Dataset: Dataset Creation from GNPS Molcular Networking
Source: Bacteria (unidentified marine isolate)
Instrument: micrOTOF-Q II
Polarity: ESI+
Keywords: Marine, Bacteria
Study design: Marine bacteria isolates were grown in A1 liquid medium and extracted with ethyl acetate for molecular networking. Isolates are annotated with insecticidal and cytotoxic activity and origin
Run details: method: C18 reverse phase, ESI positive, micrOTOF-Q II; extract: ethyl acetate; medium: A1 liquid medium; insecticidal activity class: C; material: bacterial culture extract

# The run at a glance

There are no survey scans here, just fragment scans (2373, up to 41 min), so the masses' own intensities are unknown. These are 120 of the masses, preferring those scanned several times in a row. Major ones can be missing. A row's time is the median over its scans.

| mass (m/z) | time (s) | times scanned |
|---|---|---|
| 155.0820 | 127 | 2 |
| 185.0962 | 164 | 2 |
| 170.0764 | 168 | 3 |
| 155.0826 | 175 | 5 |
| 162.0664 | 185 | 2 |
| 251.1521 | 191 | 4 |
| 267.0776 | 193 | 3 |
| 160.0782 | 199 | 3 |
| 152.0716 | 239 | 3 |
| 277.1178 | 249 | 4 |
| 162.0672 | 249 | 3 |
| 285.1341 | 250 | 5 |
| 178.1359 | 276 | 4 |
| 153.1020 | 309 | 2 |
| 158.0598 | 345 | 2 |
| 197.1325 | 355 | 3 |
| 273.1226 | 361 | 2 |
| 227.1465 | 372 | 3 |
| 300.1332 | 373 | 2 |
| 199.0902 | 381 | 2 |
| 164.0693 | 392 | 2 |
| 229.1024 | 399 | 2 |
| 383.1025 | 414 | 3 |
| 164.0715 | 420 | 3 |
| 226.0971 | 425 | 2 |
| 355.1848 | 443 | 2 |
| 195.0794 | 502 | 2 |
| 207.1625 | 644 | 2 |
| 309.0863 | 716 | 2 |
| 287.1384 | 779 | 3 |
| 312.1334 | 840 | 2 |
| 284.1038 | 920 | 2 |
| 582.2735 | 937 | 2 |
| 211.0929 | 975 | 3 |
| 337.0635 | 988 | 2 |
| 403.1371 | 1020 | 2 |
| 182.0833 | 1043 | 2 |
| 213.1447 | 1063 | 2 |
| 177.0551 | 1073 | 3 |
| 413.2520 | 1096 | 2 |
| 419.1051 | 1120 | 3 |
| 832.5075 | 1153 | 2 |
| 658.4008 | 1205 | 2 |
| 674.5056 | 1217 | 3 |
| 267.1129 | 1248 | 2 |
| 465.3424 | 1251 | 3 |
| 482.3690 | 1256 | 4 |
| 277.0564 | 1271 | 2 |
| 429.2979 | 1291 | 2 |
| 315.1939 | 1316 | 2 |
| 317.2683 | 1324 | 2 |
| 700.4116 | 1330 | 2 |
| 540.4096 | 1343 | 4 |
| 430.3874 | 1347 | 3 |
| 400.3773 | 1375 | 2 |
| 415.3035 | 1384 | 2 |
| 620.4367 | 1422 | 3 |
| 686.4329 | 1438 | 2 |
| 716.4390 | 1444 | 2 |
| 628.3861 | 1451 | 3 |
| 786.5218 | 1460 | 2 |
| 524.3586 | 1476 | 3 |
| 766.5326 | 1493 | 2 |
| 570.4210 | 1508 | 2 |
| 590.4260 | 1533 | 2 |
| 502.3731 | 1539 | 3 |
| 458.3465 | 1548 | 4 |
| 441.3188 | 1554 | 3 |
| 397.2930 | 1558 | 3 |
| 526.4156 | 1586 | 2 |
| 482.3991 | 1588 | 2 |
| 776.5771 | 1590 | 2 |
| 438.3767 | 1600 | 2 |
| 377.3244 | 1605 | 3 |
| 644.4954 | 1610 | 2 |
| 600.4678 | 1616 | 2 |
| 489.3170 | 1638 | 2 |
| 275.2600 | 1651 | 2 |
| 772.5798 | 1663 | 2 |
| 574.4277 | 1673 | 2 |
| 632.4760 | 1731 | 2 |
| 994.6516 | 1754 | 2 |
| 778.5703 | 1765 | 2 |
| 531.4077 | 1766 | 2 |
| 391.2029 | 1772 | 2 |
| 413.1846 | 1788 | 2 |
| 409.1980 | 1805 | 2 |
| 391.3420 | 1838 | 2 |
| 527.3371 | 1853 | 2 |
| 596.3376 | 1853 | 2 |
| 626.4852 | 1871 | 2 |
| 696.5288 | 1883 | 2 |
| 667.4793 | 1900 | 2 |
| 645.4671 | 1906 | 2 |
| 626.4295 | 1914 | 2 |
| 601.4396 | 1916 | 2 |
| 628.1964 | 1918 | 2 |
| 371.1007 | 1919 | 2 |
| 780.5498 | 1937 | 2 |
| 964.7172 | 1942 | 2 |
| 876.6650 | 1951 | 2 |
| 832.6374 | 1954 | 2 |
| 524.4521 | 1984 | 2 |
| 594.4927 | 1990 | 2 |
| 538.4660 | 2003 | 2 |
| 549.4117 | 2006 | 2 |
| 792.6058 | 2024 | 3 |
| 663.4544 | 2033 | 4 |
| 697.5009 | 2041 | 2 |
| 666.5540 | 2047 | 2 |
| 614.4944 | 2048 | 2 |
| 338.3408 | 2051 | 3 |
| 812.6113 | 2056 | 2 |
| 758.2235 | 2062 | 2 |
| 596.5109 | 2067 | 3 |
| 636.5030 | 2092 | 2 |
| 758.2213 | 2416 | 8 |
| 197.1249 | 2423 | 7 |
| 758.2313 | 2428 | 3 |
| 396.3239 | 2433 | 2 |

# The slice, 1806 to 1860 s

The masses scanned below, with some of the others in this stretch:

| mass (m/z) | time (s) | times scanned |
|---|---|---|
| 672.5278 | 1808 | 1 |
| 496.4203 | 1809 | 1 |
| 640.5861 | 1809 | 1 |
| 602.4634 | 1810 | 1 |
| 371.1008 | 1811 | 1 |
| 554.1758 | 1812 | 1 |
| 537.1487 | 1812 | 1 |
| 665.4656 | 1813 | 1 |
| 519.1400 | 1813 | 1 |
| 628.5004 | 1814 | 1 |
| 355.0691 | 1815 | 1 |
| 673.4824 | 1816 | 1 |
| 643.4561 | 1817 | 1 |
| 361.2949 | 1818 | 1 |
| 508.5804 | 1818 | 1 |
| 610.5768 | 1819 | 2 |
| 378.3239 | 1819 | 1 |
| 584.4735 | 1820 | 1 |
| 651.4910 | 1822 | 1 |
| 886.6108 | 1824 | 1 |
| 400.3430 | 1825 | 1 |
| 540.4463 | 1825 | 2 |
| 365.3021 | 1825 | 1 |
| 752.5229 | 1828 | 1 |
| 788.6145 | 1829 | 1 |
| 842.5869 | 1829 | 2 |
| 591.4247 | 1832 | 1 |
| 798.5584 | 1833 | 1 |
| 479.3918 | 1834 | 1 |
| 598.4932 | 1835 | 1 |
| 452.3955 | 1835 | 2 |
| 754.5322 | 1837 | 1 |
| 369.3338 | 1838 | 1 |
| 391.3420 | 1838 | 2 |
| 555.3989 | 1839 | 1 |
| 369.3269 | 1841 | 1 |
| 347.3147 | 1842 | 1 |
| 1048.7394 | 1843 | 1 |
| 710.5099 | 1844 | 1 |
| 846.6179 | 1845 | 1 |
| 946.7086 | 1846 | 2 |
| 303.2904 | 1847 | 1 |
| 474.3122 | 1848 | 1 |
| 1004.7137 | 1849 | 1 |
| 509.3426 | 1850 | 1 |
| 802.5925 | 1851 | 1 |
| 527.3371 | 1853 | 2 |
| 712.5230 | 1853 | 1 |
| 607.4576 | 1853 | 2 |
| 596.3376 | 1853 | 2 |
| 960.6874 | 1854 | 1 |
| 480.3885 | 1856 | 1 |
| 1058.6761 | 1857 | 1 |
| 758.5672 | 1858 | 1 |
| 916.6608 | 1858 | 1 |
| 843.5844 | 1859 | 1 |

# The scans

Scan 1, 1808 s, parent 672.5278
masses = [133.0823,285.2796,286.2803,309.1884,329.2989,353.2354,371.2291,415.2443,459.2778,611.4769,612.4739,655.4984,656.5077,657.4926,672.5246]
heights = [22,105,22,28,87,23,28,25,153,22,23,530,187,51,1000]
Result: [M+NH4]+ of C34H70O11; a weak lead is CCCCCCCCCCCCCCOCCOCCOCCOCCOCCOCCOCCOCCOCCOCCO or something close to it. Likely class: Organooxygen compounds.
Peak assignments:
  285.2796: C18H37O2+
  309.1884: C14H29O7+
  371.2291: C16H35O9+
  459.2778: C20H43O11+
  611.4769: C32H67O10+ (C2H7NO lost)
  655.4984: C34H71O11+ (NH3 lost)
  672.5246: C34H74NO11+ (precursor)

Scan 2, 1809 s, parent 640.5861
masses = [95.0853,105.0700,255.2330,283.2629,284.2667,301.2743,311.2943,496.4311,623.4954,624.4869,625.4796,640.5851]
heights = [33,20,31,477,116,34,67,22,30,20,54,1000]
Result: Best ion formula, uncertain: C39H78NO5+.
Peak assignments:
  95.0853: C7H11+
  105.0700: C8H9+
  255.2330: C16H31O2+
  283.2629: C18H35O2+
  301.2743: C18H37O3+
  311.2943: C20H39O2+
  496.4311: C30H58NO4+
  640.5851: C39H78NO5+ (precursor)

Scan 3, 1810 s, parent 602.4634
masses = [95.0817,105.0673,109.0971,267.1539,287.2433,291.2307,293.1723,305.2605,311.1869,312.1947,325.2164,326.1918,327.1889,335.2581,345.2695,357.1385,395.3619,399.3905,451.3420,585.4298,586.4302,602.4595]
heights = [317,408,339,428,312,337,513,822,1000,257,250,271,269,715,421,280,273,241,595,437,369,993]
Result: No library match. No confident formula. Mass differences fit NH3 to 585.4298.

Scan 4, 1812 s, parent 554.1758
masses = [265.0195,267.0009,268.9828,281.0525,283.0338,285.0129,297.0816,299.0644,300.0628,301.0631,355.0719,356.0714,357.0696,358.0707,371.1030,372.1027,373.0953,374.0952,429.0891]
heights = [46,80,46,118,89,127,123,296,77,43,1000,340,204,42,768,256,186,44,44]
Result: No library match. Candidate ion formulas, none certain: C21H32NO16+ 0.15.

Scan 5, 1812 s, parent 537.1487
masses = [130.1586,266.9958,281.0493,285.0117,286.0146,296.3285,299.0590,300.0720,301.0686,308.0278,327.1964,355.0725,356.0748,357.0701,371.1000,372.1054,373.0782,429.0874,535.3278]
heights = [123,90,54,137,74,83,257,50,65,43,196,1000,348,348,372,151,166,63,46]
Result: Reads as siloxane background ion. A better scan would help confirm this.

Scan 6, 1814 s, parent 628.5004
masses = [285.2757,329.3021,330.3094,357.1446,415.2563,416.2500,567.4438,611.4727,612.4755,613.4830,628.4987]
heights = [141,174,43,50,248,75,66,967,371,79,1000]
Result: [M+NH4]+ of C32H66O10; a weak lead is CCCCCCCCCCCCCCOCCOCCOCCOCCOCCOCCOCCOCCOCCO or something close to it. Likely class: Organooxygen compounds.
Peak assignments:
  285.2757: C18H37O2+
  329.3021: C20H41O3+
  415.2563: C18H39O10+
  416.2500: C17H38NO10+
  567.4438: C30H63O9+ (C2H7NO lost)
  611.4727: C32H67O10+ (NH3 lost)
  628.4987: C32H70NO10+ (precursor)

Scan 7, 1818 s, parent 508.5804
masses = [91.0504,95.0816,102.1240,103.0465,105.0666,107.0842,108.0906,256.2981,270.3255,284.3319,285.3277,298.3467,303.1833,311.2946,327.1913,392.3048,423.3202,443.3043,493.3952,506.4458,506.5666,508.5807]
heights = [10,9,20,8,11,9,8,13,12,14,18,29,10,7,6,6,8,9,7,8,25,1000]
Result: Best ion formula, uncertain: C35H74N+.

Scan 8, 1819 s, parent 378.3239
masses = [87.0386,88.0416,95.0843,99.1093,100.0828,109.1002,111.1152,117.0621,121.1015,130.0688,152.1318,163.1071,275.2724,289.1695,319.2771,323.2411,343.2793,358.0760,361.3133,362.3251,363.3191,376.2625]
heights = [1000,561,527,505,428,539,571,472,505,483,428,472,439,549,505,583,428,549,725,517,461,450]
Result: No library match. No confident formula. By mass alone: 121.1015 C9H13+, 111.1152 C8H15+.

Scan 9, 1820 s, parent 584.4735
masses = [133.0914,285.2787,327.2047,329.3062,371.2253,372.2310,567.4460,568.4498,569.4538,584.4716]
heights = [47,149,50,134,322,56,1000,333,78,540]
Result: [M+NH4]+ of C30H62O9; a weak lead is CCCCCCCCCCCCCCOCCOCCOCCOCCOCCOCCOCCOCCO or something close to it. Likely class: Organooxygen compounds.
Peak assignments:
  285.2787: C18H37O2+
  371.2253: C16H35O9+
  567.4460: C30H63O9+ (NH3 lost)
  584.4716: C30H66NO9+ (precursor)

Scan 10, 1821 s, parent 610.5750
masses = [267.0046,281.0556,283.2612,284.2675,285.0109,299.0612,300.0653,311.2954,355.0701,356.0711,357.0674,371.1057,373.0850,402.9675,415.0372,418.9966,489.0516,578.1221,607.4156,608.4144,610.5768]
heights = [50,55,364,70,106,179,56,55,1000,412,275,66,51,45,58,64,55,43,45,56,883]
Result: Best ion formula, uncertain: C38H76NO4+. Much of the strong signal is not assigned to this ion.

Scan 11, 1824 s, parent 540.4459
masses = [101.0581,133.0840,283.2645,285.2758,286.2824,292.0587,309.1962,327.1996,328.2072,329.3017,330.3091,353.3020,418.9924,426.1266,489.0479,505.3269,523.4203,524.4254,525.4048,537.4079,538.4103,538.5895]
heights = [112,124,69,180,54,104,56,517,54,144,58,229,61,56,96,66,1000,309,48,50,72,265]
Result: [M+NH4]+ of C28H58O8; a weak lead is CCCCCCCCCCCCCCOCCOCCOCCOCCOCCOCCOCCO or something close to it.
Peak assignments:
  101.0581: C5H9O2+
  283.2645: C18H35O2+
  285.2758: C18H37O2+
  327.1996: C14H31O8+
  523.4203: C28H59O8+ (NH3 lost)

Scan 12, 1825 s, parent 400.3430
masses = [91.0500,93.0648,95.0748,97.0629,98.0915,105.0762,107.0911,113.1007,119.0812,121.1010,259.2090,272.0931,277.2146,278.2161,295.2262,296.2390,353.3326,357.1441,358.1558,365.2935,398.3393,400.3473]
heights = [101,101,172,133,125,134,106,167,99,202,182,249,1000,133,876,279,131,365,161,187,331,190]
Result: Best ion formula, uncertain: C23H46NO4+. Much of the strong signal is not assigned to this ion.

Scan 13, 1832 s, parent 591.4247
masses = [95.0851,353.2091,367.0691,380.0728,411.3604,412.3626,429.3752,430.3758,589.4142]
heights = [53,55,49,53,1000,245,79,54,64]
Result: Best ion formula, uncertain: C35H59O7+.
Peak assignments:
  95.0851: C7H11+
  411.3604: C29H47O+
  429.3752: C29H49O2+

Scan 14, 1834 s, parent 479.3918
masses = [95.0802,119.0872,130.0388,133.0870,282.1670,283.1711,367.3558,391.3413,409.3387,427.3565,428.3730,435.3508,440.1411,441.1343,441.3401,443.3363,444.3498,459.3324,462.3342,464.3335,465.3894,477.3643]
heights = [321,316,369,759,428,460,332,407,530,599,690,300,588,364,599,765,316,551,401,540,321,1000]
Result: Best ion formula, uncertain: C26H55O7+. This ion alone may not settle the call. Much of the strong signal is not assigned to this ion.

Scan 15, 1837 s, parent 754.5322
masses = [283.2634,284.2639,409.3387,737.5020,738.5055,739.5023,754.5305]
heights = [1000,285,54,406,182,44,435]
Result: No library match. Candidate ion formulas, none certain: C42H77NO8P+ 0.15. Mass differences fit NH3 to 737.5020.

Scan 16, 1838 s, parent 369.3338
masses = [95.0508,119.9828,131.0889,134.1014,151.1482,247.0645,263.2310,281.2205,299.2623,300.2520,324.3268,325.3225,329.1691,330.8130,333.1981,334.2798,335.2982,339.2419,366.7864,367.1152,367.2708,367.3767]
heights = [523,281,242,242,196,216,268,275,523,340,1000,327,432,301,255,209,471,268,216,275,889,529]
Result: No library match. No confident formula. By mass alone: 151.1482 C11H19+.

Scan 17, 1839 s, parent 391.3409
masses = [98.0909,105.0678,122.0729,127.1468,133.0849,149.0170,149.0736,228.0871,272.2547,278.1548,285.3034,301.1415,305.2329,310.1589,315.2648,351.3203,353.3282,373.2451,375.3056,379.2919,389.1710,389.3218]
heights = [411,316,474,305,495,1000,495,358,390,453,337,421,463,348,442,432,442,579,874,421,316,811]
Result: Best ion formula, uncertain: C22H47O5+. This ion alone may not settle the call. Much of the strong signal is not assigned to this ion.

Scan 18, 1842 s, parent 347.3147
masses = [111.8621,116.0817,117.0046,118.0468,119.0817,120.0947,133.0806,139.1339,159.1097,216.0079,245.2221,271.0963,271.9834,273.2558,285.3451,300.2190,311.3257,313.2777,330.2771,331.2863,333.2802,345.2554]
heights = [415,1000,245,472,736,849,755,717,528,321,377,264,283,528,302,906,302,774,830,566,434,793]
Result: Best ion formula, uncertain: C20H43O4+. A better scan would help confirm this. Much of the strong signal is not assigned to this ion.

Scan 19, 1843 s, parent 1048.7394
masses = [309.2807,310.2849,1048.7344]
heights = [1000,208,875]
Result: Best ion formula, uncertain: C52H106NO19+.
Candidates for C52H102O19 [M+NH4]+, with the chance of each:
  CCCCCCCCC=CCCCCCCCC(=O)OCCOCCOCCOCCOCCOCCOCCOCCOCCOCCOCCOCCOCCOCCOCCOCCOCCO (in silico) (0.20)
  other (0.80)
Peak assignments:
  309.2807: C20H37O2+
  1048.7344: C52H106NO19+ (precursor)

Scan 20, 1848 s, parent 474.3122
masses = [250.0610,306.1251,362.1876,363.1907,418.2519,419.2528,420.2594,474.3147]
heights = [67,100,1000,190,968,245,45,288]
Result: Best ion formula, uncertain: C28H45NO3P+.
Candidates for C28H44NO3P [M+H]+, with the chance of each:
  CC(C)(C)c1ccc(OP(N)(=O)Oc2ccc(C(C)(C)C)cc2C(C)(C)C)c(C(C)(C)C)c1 (in silico) (0.13)
  other (0.87)
Peak assignments:
  306.1251: C16H21NO3P+
  362.1876: C20H29NO3P+
  418.2519: C24H37NO3P+ (C4H8 lost)
  420.2594: C24H39NO3P+ (C4H6 lost)
  474.3147: C28H45NO3P+ (precursor)

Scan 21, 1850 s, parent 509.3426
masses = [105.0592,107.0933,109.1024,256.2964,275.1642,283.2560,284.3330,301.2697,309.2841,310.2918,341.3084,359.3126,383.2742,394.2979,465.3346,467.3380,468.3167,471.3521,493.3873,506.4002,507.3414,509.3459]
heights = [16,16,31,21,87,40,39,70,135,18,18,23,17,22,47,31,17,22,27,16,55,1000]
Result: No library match. No confident formula. By mass alone: 109.1024 C8H13+.

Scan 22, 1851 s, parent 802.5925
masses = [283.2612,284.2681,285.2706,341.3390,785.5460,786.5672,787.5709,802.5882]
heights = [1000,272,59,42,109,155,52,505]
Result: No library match. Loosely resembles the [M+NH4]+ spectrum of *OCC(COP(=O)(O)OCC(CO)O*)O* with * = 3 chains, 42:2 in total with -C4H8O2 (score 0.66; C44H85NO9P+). No confident formula.

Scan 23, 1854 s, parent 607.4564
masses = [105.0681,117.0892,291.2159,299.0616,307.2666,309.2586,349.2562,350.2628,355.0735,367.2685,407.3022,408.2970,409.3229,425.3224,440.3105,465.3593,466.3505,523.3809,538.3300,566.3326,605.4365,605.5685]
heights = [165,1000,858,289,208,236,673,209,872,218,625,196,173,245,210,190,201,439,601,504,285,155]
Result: Reads as siloxane background ion. A better scan would help confirm this.

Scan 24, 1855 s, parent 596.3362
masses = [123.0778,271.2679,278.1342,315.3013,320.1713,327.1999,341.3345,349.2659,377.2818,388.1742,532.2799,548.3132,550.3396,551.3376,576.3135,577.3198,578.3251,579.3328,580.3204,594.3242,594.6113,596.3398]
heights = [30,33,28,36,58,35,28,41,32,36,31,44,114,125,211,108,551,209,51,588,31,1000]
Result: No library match. Candidate ion formulas, none certain: C30H50N3O7S+ 0.17. Mass differences fit H2O to 578.3251.

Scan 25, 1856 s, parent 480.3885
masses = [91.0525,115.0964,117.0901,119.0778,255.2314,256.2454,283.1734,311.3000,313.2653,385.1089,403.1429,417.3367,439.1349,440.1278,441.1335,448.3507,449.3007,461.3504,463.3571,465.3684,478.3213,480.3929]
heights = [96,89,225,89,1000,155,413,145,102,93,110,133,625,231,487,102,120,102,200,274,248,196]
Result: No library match. No confident formula. Mass differences fit NH3 to 463.3571.

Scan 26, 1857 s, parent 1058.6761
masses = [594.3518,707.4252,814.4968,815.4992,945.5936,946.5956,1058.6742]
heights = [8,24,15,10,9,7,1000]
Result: [M+Na]+ of C53H93N7O13; a weak lead is CCCCCCCCCCCCCC1CC(=O)NC(CCC(=O)O)C(=O)NC(C(C)C)C(=O)NC(CC(C)C)C(=O)NC(C(C)C)C(=O)NC(CC(=O)O)C(=O)NC(CC(C)C)C(=O)NC(CC(C)C)C(=O)O1 or something close to it. Likely class: Peptidomimetics.

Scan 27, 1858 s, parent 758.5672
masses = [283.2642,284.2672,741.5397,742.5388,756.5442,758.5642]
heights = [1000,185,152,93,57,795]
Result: [M+NH4]+ of C38H76O13; a weak lead is CCCCCCCCCCCCCCCC(=O)OCCOCCOCCOCCOCCOCCOCCOCCOCCOCCOCCO or something close to it.
Peak assignments:
  283.2642: C18H35O2+
  741.5397: C38H77O13+ (NH3 lost)
  758.5642: C38H80NO13+ (precursor)

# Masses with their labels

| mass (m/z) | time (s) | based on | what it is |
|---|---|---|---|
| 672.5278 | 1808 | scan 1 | tentatively CCCCCCCCCCCCCCOCCOCCOCCOCCOCCOCCOCCOCCOCCOCCO or an isomer, C34H70O11 [M+NH4]+, usually a lab contaminant |
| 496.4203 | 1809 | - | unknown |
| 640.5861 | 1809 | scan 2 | tentatively C39H78NO5+ |
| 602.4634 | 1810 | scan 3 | unknown |
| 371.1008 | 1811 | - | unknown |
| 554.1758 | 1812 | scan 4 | unknown |
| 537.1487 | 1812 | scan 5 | probably a siloxane background ion |
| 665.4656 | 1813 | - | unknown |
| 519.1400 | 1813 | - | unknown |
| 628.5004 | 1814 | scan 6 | tentatively CCCCCCCCCCCCCCOCCOCCOCCOCCOCCOCCOCCOCCOCCO or an isomer, C32H66O10 [M+NH4]+, usually a lab contaminant |
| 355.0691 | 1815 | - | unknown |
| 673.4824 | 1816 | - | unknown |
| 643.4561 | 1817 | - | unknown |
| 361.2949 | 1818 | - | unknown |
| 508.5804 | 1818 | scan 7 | tentatively C35H74N+ |
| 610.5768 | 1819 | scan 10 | tentatively C38H76NO4+ (the spectrum may be mixed) |
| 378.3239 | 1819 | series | probably a PEG-type polymer or detergent, in a series 44.026 Da apart in neutral mass |
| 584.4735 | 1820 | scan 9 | tentatively CCCCCCCCCCCCCCOCCOCCOCCOCCOCCOCCOCCOCCO or an isomer, C30H62O9 [M+NH4]+, usually a lab contaminant |
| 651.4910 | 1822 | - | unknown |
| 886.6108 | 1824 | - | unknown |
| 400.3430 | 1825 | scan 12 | tentatively C23H46NO4+ (the spectrum may be mixed) |
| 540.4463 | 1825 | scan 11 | tentatively CCCCCCCCCCCCCCOCCOCCOCCOCCOCCOCCOCCO or an isomer, C28H58O8 [M+NH4]+, usually a lab contaminant |
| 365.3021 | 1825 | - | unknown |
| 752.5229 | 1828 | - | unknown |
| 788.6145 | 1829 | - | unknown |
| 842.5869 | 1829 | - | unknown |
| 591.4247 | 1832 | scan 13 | tentatively C35H59O7+ |
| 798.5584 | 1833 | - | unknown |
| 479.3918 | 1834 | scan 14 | tentatively C26H55O7+ (the spectrum may be mixed) |
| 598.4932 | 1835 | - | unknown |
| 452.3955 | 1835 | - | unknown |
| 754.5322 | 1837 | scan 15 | unknown |
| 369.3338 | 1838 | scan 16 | unknown |
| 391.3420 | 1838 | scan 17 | tentatively C22H47O5+ (the spectrum may be mixed) |
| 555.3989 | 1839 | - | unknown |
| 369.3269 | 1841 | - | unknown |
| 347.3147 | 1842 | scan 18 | tentatively C20H43O4+ (the spectrum may be mixed) |
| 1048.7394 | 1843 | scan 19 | tentatively C52H106NO19+ |
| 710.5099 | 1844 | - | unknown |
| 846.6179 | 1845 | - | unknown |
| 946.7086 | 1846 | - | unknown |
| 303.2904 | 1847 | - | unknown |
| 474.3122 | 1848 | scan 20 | tentatively C28H45NO3P+ |
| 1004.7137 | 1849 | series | probably a PEG-type polymer or detergent, in a series 44.026 Da apart in neutral mass |
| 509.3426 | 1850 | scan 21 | unknown |
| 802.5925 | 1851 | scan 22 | unknown |
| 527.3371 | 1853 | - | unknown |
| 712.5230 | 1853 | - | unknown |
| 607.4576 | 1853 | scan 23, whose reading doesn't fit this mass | unknown |
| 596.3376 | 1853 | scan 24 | unknown |
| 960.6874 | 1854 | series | probably a PEG-type polymer or detergent, in a series 44.026 Da apart in neutral mass |
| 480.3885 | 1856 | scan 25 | unknown |
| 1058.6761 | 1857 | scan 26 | tentatively CCCCCCCCCCCCCC1CC(=O)NC(CCC(=O)O)C(=O)NC(C(C)C)C(=O)NC(CC(C)C)C(=O)NC(C(C)C)C(=O)NC(CC(=O)O)C(=O)NC(CC(C)C)C(=O)NC(CC(C)C)C(=O)O1 or an isomer, C53H93N7O13 [M+Na]+ |
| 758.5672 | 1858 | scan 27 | tentatively CCCCCCCCCCCCCCCC(=O)OCCOCCOCCOCCOCCOCCOCCOCCOCCOCCOCCO or an isomer, C38H76O13 [M+NH4]+, usually a lab contaminant |
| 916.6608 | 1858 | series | probably a PEG-type polymer or detergent, in a series 44.026 Da apart in neutral mass |
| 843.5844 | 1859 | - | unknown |